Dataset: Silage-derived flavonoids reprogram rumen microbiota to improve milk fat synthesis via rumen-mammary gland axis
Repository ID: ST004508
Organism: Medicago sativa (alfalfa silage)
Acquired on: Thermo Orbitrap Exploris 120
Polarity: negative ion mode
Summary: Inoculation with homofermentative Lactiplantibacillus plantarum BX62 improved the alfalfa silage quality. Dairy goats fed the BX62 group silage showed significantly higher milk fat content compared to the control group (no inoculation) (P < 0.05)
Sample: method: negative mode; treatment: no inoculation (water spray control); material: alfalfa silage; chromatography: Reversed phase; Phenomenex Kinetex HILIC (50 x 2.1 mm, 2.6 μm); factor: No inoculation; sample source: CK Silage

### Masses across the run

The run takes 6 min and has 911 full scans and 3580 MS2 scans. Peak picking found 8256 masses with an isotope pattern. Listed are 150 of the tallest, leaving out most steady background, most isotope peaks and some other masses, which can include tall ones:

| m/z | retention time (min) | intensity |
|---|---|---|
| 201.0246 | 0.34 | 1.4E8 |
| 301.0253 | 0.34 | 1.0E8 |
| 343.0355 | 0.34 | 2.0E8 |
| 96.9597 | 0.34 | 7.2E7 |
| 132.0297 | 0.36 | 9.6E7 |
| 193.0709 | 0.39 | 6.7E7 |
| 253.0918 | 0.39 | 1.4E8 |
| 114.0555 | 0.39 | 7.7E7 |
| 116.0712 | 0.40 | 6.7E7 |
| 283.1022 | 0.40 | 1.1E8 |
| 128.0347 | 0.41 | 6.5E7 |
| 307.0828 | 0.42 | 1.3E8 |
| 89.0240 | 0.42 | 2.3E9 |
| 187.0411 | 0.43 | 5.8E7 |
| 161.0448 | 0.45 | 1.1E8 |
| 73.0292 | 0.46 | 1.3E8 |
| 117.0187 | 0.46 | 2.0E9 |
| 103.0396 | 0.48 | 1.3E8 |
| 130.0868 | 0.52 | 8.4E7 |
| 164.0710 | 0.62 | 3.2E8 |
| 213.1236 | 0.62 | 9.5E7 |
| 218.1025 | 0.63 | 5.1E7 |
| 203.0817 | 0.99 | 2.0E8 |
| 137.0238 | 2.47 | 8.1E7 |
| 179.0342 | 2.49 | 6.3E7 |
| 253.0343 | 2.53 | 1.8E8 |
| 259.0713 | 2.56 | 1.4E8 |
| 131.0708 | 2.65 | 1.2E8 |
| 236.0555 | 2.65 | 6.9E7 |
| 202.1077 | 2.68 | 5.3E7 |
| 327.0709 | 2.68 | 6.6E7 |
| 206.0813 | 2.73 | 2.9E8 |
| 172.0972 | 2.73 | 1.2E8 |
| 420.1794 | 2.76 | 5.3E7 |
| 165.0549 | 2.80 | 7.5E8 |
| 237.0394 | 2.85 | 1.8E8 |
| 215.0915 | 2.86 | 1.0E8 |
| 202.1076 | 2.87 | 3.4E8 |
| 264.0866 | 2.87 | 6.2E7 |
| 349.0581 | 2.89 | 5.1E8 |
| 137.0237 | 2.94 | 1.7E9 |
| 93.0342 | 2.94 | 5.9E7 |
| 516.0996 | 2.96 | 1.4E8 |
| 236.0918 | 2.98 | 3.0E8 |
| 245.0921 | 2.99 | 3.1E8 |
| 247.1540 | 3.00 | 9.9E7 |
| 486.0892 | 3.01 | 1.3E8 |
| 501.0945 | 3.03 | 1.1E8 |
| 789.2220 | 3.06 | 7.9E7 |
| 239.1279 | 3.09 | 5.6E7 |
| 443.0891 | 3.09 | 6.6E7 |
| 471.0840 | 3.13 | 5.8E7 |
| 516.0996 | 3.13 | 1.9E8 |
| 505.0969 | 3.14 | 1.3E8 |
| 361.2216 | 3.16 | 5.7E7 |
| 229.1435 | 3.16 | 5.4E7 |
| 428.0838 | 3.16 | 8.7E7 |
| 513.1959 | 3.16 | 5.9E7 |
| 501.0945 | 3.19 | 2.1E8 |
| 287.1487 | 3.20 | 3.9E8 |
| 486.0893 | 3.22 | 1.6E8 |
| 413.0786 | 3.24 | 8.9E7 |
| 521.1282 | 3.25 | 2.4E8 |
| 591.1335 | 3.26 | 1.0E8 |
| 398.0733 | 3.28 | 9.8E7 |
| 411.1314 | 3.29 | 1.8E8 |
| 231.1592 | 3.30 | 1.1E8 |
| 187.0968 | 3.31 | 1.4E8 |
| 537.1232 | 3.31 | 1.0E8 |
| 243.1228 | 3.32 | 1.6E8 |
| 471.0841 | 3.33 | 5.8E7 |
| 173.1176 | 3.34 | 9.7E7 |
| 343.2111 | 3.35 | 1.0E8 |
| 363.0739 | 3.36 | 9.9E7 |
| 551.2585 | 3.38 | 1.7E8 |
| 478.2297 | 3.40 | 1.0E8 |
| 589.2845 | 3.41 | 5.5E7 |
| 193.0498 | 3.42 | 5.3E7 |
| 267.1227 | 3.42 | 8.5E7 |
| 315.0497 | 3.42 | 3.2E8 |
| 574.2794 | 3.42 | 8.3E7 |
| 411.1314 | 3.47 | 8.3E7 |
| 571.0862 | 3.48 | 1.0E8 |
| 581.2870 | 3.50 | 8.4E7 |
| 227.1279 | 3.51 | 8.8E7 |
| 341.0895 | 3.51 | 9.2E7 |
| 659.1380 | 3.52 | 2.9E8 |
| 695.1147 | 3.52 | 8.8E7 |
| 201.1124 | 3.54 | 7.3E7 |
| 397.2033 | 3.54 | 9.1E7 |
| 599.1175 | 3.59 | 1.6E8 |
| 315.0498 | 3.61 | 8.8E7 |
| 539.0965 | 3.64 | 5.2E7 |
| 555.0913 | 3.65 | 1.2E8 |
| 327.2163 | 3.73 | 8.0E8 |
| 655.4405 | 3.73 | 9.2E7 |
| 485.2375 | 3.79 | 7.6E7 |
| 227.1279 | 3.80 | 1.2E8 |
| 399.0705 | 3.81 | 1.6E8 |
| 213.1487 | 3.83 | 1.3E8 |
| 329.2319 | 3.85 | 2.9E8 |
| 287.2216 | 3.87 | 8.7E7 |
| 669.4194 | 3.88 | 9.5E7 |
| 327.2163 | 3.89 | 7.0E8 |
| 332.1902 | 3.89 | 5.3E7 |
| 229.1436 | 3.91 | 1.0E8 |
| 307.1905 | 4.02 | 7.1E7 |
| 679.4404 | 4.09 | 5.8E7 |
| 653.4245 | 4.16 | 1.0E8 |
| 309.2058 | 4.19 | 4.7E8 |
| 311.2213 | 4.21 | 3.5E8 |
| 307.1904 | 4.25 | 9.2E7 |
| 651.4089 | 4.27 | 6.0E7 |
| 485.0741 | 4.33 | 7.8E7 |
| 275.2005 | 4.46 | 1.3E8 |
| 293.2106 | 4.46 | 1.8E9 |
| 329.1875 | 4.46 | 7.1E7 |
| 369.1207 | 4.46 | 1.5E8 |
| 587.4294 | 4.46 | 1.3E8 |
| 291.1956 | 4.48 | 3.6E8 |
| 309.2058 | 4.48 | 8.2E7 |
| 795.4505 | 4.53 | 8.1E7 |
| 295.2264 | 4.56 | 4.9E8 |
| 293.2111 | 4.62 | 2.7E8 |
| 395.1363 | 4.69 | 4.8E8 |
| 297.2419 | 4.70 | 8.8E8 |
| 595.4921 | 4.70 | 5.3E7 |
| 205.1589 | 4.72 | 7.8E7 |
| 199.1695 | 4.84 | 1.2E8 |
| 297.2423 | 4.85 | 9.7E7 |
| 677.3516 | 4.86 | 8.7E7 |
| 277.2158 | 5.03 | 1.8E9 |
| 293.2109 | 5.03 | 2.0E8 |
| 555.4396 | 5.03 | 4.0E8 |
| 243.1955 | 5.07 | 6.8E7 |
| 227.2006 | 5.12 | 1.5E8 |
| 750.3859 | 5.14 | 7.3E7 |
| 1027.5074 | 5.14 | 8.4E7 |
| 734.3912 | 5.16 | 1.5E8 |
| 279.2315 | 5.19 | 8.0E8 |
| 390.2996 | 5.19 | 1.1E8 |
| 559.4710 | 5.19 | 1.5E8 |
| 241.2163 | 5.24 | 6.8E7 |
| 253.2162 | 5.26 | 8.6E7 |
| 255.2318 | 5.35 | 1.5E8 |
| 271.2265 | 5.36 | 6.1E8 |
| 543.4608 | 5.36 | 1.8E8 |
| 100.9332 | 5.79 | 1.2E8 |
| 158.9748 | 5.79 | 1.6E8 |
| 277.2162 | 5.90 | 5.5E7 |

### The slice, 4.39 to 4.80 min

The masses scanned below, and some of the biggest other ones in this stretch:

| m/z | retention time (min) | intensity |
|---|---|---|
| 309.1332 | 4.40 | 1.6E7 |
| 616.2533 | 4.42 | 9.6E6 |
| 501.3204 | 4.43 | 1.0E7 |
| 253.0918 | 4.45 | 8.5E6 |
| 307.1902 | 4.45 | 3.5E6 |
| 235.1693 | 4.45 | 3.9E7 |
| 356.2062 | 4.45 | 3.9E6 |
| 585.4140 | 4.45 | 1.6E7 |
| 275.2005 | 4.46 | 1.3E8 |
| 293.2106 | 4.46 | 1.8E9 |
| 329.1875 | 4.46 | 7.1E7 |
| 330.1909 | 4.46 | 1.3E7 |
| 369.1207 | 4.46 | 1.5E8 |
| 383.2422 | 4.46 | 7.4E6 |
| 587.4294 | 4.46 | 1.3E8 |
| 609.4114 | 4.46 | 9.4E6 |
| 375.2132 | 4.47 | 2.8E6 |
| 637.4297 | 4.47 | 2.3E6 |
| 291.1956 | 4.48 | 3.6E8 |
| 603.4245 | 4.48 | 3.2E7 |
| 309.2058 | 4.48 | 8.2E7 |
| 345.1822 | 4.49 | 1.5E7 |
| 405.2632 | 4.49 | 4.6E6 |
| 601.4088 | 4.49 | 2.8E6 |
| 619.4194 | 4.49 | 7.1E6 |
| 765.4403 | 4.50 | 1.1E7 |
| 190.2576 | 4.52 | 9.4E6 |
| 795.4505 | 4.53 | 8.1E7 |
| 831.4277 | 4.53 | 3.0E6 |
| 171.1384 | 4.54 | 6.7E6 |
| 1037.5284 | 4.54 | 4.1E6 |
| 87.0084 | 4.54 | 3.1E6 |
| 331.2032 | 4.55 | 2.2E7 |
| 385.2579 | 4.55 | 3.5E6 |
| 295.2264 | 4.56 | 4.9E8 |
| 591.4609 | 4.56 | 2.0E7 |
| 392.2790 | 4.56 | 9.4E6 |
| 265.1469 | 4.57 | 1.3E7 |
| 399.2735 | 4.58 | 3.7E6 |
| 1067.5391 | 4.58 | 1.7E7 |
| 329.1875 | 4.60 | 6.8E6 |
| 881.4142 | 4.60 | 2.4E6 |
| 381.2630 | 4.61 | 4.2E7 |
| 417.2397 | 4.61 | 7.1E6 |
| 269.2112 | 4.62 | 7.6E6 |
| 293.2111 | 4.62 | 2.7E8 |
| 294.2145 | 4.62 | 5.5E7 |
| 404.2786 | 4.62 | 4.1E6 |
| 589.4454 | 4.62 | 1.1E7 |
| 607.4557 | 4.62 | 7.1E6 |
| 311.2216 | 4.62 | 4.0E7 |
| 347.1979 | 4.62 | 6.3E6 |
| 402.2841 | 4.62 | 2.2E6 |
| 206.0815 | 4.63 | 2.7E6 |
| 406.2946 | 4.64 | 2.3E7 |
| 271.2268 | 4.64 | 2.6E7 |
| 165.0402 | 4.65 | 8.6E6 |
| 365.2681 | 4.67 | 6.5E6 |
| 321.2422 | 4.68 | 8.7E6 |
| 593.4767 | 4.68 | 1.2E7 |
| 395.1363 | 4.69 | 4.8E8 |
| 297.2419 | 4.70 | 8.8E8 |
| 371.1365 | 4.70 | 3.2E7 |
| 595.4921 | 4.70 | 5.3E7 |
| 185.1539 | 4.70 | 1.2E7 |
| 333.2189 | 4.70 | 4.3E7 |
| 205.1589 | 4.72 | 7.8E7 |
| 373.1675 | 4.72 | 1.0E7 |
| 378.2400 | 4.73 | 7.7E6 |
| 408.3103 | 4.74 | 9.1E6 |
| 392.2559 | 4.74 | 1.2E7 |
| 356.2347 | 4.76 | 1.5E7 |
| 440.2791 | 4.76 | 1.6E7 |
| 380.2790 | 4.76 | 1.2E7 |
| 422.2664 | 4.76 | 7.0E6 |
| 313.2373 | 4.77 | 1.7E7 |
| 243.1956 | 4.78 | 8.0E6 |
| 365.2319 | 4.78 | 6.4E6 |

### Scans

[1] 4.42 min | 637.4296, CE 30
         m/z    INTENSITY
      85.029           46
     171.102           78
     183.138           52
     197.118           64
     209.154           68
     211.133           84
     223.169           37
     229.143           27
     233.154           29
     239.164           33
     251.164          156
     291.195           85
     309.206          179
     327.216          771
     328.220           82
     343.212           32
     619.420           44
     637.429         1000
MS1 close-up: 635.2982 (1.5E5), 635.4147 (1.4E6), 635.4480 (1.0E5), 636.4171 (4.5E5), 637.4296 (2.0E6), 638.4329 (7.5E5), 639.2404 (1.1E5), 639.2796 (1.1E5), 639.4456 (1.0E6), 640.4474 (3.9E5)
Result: Ion formula probably C36H61O9-. Confidence 0.78.

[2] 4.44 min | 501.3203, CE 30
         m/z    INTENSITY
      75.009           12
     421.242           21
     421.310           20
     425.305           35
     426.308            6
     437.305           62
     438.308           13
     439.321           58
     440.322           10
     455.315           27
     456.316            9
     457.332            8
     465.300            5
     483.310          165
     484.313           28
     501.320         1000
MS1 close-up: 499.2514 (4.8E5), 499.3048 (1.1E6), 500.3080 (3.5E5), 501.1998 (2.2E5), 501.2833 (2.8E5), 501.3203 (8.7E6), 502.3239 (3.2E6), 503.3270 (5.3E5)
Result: Fragments: 483.310 C30H43O5-, 439.321 C29H43O3-, 437.305 C29H41O3-. Composition C30H45O6-; not identified further. Confidence 0.99.

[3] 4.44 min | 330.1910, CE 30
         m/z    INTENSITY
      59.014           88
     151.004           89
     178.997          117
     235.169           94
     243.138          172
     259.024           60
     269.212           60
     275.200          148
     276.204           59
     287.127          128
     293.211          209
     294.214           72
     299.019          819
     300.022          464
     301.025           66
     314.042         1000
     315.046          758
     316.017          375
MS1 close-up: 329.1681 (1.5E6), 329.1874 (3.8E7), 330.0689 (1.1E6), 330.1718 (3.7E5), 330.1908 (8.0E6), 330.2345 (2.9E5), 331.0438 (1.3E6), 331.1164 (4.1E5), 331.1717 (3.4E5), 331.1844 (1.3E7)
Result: Small ions: 59.014 C2H3O2-.

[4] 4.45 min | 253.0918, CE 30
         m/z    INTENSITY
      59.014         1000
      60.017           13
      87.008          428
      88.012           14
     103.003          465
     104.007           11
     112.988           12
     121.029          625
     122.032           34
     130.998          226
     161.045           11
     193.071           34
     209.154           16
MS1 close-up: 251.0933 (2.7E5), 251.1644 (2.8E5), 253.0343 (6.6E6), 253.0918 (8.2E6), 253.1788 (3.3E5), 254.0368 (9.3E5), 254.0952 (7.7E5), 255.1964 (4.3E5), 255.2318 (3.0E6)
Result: Assigned product ions: 121.029 C7H5O2-, 103.003 C3H3O4-, 87.008 C3H3O3-, 59.014 C2H3O2-. Composition C9H17O8-; not identified further. Confidence 0.99.
Structure candidates for C7H14O6 [M+CH3COO]-, most likely first:
- Quebrachitol, COC1C(O)C(O)C(O)C(O)C1O (0.10)
- Methyl beta-galactoside, COC1OC(CO)C(O)C(O)C1O (0.04)
- something else (0.86)

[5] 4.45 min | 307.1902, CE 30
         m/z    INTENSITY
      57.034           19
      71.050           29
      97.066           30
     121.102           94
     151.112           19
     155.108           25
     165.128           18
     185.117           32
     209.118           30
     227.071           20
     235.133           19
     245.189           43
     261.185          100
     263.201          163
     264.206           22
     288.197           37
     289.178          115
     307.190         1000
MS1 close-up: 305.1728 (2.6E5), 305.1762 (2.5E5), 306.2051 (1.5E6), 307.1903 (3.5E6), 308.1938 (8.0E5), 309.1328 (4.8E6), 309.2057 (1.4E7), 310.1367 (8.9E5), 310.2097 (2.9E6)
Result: Peaks explained: 263.201 C17H27O2-, 261.185 C17H25O2-, 121.102 C9H13-. Composition C18H27O4-; not identified further. Confidence 1.00.

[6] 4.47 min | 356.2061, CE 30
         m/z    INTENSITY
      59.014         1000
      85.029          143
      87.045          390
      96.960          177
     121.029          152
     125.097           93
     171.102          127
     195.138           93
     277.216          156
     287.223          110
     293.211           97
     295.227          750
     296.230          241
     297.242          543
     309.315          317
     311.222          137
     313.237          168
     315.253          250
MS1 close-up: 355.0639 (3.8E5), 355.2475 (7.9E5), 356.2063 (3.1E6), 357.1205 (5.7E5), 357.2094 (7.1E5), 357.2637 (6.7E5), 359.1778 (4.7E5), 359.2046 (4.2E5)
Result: Small ions: 171.102 C9H15O3-, 125.097 C8H13O-, 87.045 C4H7O2-, 85.029 C4H5O2-, 59.014 C2H3O2-.

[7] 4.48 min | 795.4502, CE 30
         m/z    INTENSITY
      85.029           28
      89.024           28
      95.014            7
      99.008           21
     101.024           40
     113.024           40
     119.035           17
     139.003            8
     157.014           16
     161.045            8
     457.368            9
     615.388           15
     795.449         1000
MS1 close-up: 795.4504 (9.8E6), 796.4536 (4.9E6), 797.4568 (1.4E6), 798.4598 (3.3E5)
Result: Composition C42H67O14-; not identified further. Confidence 1.00. Class: Prenol lipids.

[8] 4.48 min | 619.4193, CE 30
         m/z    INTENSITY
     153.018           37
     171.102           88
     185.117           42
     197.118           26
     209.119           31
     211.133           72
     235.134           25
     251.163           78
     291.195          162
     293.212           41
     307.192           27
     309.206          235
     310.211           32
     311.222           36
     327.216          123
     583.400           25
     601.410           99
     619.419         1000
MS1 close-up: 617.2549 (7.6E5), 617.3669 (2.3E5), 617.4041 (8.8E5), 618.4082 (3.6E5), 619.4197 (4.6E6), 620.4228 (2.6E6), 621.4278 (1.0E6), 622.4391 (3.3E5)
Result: Composition C36H59O8-; not identified further. Confidence 0.93.

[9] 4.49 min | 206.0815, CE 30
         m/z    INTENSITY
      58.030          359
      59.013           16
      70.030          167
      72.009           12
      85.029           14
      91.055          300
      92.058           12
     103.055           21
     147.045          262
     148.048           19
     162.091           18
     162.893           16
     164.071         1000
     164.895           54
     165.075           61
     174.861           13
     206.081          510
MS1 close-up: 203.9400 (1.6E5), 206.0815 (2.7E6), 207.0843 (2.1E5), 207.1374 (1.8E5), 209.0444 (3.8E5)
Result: Peaks explained: 164.071 C9H10NO2-, 58.030 C2H4NO-. Putatively N-acetylphenylalanine (C11H13NO3, [M-H]-): O=C(C)NC(Cc1ccccc1)C(=O)O

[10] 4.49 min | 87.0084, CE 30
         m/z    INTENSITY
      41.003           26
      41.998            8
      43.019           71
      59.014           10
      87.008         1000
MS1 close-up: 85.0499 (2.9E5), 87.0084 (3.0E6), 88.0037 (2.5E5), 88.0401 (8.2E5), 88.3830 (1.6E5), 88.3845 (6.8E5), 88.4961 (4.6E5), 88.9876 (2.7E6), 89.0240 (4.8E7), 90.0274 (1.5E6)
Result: Composition C3H3O3-; not identified further. Confidence 1.00.

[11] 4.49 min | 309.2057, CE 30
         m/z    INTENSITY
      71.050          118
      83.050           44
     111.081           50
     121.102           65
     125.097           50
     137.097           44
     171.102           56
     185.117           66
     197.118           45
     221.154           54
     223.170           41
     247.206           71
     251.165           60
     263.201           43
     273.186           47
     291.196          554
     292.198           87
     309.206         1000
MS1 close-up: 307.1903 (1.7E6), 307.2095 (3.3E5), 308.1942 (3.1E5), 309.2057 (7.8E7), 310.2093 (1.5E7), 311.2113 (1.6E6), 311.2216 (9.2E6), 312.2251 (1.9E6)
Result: Composition C18H29O4-; not identified further. Confidence 1.00.

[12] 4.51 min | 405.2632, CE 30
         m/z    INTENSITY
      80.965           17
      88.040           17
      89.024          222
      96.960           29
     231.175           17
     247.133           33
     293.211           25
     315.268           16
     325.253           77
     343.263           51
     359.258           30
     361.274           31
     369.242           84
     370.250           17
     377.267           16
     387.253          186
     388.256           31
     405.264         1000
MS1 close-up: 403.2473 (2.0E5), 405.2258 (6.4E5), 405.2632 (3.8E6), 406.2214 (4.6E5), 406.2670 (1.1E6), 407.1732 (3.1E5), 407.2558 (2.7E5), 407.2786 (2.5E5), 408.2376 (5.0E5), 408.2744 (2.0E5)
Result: Fragment formulas: 387.253 C24H35O4-, 369.242 C24H33O3-, 89.024 C3H5O3-. Composition C24H37O5-; not identified further. Confidence 1.00.

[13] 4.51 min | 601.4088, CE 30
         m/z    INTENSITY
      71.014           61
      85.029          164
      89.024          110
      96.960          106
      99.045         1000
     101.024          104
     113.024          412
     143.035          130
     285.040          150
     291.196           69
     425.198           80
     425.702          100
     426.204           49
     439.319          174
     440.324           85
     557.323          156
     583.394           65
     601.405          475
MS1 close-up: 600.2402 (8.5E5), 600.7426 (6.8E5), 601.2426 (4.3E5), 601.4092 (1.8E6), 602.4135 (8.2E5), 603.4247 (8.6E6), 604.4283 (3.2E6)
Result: Elutes with scan 8, whose fragments include this mass, so it may be a piece formed before the scan. Going by this scan only: Ion formula probably C36H57O7-. This ion alone may not settle the call. Confidence 0.85.

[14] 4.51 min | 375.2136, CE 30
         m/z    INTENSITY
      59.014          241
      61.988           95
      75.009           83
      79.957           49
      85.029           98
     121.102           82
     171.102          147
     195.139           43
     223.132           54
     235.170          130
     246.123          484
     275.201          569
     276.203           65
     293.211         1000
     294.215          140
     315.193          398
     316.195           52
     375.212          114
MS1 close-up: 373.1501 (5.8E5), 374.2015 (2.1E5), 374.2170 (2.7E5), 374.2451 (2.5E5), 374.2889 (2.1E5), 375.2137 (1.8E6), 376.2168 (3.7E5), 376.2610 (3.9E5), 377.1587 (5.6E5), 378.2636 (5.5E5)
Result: Precursor loses C2H4O2 to 315.193. Small ions: 171.102 C9H15O3-, 121.102 C9H13-, 85.029 C4H5O2-, 75.009 C2H3O3-, 59.014 C2H3O2-.

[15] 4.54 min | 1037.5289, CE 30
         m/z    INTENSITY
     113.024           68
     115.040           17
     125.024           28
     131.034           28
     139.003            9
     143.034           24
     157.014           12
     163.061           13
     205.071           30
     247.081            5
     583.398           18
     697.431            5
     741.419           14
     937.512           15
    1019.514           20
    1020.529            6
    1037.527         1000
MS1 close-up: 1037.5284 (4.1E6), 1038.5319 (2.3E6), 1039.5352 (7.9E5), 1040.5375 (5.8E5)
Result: Ion C53H81O20-, likely [M-H]- of C53H82O20; structure open. Confidence 0.97. Class: Organooxygen compounds.
Structure candidates for C53H82O20 [M-H]-, most likely first:
- 3-Rha(1-2)Ara(1-2)GluA-22-DDMP Soyasaponenol B (NMR), CC1=C(O)C(=O)CC(OC2CC(C)(C)CC3C4=CCC5C6(C)CCC(OC7OC(C(=O)O)C(O)C(O)C7OC7OCC(O)C(O)C7OC7OC(C)C(O)C(O)C7O)C(C)(CO)C6CCC5(C)C4(C)CCC23C)O1 (0.25)
- something else (0.75)

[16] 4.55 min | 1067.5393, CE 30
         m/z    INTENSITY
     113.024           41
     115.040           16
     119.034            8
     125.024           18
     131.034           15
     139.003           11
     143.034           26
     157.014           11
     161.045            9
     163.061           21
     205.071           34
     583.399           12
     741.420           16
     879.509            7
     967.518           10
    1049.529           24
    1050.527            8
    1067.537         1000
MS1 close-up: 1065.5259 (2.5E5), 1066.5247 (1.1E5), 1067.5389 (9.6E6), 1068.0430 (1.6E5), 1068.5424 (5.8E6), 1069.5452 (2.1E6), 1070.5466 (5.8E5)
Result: Fragments: 205.071 C8H13O6-, 143.034 C6H7O4-, 113.024 C5H5O3-. Composition C54H83O21-; not identified further. Confidence 0.99.

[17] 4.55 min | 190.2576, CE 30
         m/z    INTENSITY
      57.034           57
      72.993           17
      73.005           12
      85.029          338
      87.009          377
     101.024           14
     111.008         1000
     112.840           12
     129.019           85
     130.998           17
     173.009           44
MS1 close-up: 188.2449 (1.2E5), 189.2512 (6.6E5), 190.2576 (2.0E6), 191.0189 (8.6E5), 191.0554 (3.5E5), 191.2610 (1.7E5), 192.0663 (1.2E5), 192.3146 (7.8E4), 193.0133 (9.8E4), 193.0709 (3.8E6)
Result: Unknown.

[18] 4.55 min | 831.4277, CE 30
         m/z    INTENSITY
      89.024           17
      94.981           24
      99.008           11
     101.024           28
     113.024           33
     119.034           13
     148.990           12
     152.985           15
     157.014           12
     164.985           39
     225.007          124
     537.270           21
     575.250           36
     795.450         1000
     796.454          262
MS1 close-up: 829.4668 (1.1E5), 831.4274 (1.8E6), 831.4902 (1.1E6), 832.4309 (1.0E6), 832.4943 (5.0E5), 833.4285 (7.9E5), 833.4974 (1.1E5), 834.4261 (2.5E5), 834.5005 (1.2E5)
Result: Ion C42H68ClO14-, likely [M+Cl]- of C42H68O14; structure open. This ion alone may not settle the call. Confidence 0.87.

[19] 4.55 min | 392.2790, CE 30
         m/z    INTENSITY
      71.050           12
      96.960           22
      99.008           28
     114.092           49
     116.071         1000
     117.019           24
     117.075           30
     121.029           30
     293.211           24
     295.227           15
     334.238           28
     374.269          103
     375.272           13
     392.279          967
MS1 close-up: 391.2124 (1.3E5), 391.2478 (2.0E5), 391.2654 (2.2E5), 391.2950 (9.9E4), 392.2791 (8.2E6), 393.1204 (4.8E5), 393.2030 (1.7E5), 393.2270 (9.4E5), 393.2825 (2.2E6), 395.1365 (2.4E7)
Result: Ion C23H38NO4-, likely [M-H]- of C23H39NO4; structure open. Confidence 0.99. Class: Carboxylic acids and derivatives.

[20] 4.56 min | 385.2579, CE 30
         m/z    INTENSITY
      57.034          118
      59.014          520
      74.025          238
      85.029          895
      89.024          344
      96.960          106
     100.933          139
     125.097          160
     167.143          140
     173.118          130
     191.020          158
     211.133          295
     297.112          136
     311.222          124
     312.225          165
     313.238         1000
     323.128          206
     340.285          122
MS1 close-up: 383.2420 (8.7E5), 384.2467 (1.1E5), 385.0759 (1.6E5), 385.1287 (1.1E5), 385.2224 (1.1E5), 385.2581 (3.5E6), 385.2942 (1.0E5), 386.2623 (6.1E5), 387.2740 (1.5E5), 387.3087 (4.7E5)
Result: Formula candidates: C21H37O6- 0.93. Small ions: 125.097 C8H13O-, 89.024 C3H5O3-, 85.029 C4H5O2-, 59.014 C2H3O2-.

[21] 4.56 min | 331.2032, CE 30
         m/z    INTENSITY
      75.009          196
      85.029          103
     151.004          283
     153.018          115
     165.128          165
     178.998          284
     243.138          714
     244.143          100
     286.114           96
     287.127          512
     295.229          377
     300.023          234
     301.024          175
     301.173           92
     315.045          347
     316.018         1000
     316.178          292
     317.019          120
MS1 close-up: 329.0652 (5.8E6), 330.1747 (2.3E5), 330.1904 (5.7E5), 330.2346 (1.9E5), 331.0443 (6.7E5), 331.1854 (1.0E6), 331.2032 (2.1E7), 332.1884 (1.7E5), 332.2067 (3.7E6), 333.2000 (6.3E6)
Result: Ion formula probably C18H32ClO3-.

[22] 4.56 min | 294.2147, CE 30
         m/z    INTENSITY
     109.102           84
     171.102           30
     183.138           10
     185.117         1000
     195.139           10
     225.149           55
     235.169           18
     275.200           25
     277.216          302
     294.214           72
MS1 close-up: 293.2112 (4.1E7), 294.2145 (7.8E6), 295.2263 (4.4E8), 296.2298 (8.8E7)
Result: Tentatively the lipid FA 18:3;O (C18H30O3, [M-H]-). The selected precursor is its M+1 isotope peak. Confidence 0.53.

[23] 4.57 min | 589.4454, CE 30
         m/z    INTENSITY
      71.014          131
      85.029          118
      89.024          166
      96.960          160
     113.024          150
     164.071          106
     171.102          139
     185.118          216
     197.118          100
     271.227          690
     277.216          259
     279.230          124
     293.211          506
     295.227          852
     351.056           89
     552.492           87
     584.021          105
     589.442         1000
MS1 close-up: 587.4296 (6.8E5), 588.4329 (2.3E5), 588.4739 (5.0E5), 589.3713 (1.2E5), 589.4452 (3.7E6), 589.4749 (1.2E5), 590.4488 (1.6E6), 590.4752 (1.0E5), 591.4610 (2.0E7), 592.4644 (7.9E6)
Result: Ion formula probably C36H61O6-. This scan alone may not settle the call. Confidence 0.78.

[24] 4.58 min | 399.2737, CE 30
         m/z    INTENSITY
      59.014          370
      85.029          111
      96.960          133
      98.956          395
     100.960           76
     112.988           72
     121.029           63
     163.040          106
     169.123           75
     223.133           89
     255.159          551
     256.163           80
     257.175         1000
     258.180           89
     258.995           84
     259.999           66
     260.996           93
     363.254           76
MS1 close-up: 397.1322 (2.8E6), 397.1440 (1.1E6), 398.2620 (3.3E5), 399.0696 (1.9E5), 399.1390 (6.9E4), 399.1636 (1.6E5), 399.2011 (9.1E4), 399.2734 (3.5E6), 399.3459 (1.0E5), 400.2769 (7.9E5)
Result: Fragments: 257.175 C14H25O4-, 255.159 C14H23O4-, 223.133 C13H19O3-, 163.040 C9H7O3-, 85.029 C4H5O2-, 59.014 C2H3O2-. Ion formula probably C22H39O6-. Confidence 0.76.

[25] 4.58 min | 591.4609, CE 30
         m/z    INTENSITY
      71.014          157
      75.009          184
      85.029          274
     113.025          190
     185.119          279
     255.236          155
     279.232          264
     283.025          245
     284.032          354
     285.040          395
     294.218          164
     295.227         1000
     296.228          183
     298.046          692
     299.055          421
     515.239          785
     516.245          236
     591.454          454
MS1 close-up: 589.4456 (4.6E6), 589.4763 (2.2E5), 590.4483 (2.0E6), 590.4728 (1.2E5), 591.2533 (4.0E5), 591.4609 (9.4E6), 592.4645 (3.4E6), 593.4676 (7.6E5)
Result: Comes out with scan 21, and together they fit one molecule, C18H32O3, as [M+Cl]- there and [2M-H]- here. So this ion is probably C36H63O6-.

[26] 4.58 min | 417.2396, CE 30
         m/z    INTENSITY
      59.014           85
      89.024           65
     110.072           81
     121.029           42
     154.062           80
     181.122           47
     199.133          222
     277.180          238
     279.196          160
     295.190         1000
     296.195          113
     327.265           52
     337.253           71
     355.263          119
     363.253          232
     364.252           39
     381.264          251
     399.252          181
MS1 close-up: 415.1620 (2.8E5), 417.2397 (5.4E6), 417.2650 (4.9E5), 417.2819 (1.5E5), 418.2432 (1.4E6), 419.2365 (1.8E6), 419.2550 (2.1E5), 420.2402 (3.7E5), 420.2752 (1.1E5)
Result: Ion formula probably C22H38ClO5-. This ion alone may not settle the call. Confidence 0.81.

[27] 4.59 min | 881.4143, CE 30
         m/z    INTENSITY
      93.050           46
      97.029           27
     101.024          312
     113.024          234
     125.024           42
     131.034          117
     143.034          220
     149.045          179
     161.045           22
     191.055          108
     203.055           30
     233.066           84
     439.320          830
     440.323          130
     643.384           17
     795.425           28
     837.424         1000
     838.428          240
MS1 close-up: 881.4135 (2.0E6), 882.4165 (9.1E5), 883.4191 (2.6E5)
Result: Assigned ions: 837.424 C43H65O16-, 439.320 C29H43O3-, 101.024 C4H5O3-. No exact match. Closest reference: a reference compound, CC1(C)CCC2(C(=O)O)CCC3(C)C(=CCC4C5(C)CC(O)C(O)C(C)(C(=O)OC6OC(COC(=O)CC(=O)O)C(O)C(O)C6O)C5CCC43C)C2C1 ([M-H]- 749.3754), shifted by +132.0423 (+C5H8O4). Likely C44H66O18, observed as [M-H]-. Likely change: a pentose added. Treat the relationship as a lead only.

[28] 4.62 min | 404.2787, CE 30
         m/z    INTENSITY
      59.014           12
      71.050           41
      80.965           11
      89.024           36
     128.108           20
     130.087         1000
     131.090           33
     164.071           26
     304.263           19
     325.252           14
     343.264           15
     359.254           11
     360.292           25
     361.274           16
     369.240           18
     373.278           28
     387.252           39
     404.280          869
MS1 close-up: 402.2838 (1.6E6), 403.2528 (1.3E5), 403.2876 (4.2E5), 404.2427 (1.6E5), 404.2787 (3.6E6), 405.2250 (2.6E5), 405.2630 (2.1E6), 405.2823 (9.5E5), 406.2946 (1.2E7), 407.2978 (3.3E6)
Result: Ion formula probably C24H38NO4-. Confidence 0.67.

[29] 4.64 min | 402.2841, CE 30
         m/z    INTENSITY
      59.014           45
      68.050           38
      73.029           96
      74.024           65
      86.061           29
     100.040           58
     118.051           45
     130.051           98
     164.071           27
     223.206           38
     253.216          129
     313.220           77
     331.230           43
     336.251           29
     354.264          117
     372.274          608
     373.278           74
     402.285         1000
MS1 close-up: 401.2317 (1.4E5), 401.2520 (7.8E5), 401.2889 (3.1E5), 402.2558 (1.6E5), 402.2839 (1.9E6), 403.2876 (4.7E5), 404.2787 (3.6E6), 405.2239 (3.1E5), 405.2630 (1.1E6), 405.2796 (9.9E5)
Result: Ion C21H40NO6-, likely [M-H]- of C21H41NO6; structure open. Confidence 0.98.

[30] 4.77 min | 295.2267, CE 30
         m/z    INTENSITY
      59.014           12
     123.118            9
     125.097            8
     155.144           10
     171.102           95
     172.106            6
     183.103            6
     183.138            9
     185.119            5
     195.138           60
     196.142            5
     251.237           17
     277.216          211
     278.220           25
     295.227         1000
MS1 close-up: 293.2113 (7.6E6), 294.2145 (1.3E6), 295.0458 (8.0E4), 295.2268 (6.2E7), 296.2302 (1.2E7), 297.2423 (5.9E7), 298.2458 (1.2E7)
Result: This mass peaks at the same time as that of scan 21, and together they fit one molecule, C18H32O3, as [M+Cl]- there and [M-H]- here. Losses: H2O (water) to 277.216. FA 18:2;O, C18H32O3, [M-H]- (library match). The places of the oxygens and of any double bond are not determined.

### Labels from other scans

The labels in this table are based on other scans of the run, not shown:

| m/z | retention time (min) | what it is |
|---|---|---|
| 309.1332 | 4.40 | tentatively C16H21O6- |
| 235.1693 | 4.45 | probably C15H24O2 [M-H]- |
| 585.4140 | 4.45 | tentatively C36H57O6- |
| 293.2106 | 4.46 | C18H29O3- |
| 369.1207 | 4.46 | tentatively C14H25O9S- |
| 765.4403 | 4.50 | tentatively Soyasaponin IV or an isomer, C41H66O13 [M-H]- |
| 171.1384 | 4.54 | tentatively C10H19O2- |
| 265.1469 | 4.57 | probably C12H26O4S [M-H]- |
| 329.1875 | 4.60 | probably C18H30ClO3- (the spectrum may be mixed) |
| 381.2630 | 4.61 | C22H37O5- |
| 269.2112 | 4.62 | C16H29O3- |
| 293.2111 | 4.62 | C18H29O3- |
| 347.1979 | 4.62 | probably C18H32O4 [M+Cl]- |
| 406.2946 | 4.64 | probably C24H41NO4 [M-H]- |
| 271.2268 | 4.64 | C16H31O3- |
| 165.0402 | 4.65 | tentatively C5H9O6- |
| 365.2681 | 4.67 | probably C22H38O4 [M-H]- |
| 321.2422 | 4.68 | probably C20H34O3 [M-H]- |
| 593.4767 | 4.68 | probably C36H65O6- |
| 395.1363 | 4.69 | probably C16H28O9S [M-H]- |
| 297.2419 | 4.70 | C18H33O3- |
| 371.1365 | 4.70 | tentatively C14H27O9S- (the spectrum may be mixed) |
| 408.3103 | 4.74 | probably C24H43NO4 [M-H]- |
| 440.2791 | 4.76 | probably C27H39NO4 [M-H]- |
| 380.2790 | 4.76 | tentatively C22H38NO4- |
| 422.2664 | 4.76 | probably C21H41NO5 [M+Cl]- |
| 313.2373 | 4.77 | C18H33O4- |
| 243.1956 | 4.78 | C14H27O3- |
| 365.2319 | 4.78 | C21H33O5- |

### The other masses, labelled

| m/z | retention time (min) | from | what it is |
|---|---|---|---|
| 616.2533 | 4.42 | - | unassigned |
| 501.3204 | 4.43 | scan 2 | C30H45O6- |
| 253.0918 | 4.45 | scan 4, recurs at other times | C9H17O8- (perhaps background, or a peak's tail) |
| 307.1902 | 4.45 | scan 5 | C18H27O4- |
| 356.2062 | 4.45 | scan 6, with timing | probably [M+NO3]- of the molecule that gives 293.2106 (C18H30O3) |
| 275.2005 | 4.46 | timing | probably [M-H-H2O]- of the molecule that gives 293.2106 (C18H30O3) |
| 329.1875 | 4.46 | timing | probably [M+Cl]- of the molecule that gives 293.2106 (C18H30O3) |
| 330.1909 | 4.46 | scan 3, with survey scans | probably an isotope peak of 329.1875 |
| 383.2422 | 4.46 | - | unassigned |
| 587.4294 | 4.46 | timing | probably [2M-H]- of the molecule that gives 293.2106 (C18H30O3) |
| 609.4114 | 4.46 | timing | probably [2M+Na-2H]- of the molecule that gives 293.2106 (C18H30O3) |
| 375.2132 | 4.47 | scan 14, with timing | probably [M-H+CH3COONa]- of the molecule that gives 293.2106 (C18H30O3) |
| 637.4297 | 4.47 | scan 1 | tentatively C36H61O9- |
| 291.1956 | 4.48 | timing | probably [M-H-H2O]- of the molecule that gives 309.2058 (C18H30O4) |
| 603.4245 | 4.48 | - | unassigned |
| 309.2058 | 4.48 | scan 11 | C18H29O4-, which with 345.1822, 291.1956 and 619.4194 fits [M-H]- of C18H30O4 |
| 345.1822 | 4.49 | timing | probably [M+Cl]- of the molecule that gives 309.2058 (C18H30O4) |
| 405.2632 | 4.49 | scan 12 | C24H37O5- |
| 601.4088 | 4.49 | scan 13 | tentatively C36H57O7- |
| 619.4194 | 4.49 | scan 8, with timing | probably [2M-H]- of the molecule that gives 309.2058 (C18H30O4) |
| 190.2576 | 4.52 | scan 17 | unassigned |
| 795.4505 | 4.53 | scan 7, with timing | probably [M-H]- of the molecule that gives 831.4277 (C42H68O14) |
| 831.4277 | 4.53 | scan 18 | probably C42H68O14 [M+Cl]- |
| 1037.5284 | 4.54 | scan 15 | probably C53H82O20 [M-H]- |
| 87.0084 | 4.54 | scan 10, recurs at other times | C3H3O3- (perhaps background, or a peak's tail) |
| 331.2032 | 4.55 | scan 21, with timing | probably [M+Cl]- of the molecule that gives 295.2264 (putatively FA 18:2;O) |
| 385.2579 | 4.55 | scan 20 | unassigned |
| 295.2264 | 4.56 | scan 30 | putatively FA 18:2;O, C18H32O3 [M-H]- |
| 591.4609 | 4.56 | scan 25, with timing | probably [2M-H]- of the molecule that gives 295.2264 (putatively FA 18:2;O) |
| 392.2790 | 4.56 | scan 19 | probably C23H39NO4 [M-H]- |
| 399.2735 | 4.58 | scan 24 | tentatively C22H39O6- |
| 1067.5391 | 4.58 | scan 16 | C54H83O21- |
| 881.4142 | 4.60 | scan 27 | probably C44H66O18 [M-H]- |
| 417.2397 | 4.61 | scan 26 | tentatively C22H38ClO5- |
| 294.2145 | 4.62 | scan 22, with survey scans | probably an isotope peak of 293.2111 |
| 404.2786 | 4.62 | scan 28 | tentatively C24H38NO4- |
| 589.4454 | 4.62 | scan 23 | tentatively C36H61O6- |
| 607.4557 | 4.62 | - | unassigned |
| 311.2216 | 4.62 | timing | probably [M-H]- of the molecule that gives 347.1979 (C18H32O4) |
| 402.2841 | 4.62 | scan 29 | probably C21H41NO6 [M-H]- |
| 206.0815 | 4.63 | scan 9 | putatively N-acetylphenylalanine, C11H13NO3 [M-H]- |
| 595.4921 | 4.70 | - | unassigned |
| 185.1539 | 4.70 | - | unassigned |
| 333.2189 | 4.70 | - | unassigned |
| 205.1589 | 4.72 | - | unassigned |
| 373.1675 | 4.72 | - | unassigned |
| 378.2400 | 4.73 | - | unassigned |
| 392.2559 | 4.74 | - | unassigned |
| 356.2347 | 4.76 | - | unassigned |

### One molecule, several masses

- At 4.46 min, 7 masses probably come from one molecule, C18H30O3: 293.2106 [M-H]-, 329.1875 [M+Cl]-, 356.2062 [M+NO3]-, 375.2132 [M-H+CH3COONa]-, 275.2005 [M-H-H2O]-, 587.4294 [2M-H]- and 609.4114 [2M+Na-2H]-.
- At 4.48 min, 4 masses probably come from one molecule, C18H30O4: 309.2058 [M-H]-, 345.1822 [M+Cl]-, 291.1956 [M-H-H2O]- and 619.4194 [2M-H]-.
- At 4.53 min, 2 masses probably come from one molecule, C42H68O14: 831.4277 [M+Cl]- and 795.4505 [M-H]-.
- At 4.56 min, 3 masses probably come from one molecule, putatively FA 18:2;O (C18H32O3): 295.2264 [M-H]-, 331.2032 [M+Cl]- and 591.4609 [2M-H]-.
- At 4.62 min, 2 masses probably come from one molecule, C18H32O4: 347.1979 [M+Cl]- and 311.2216 [M-H]-.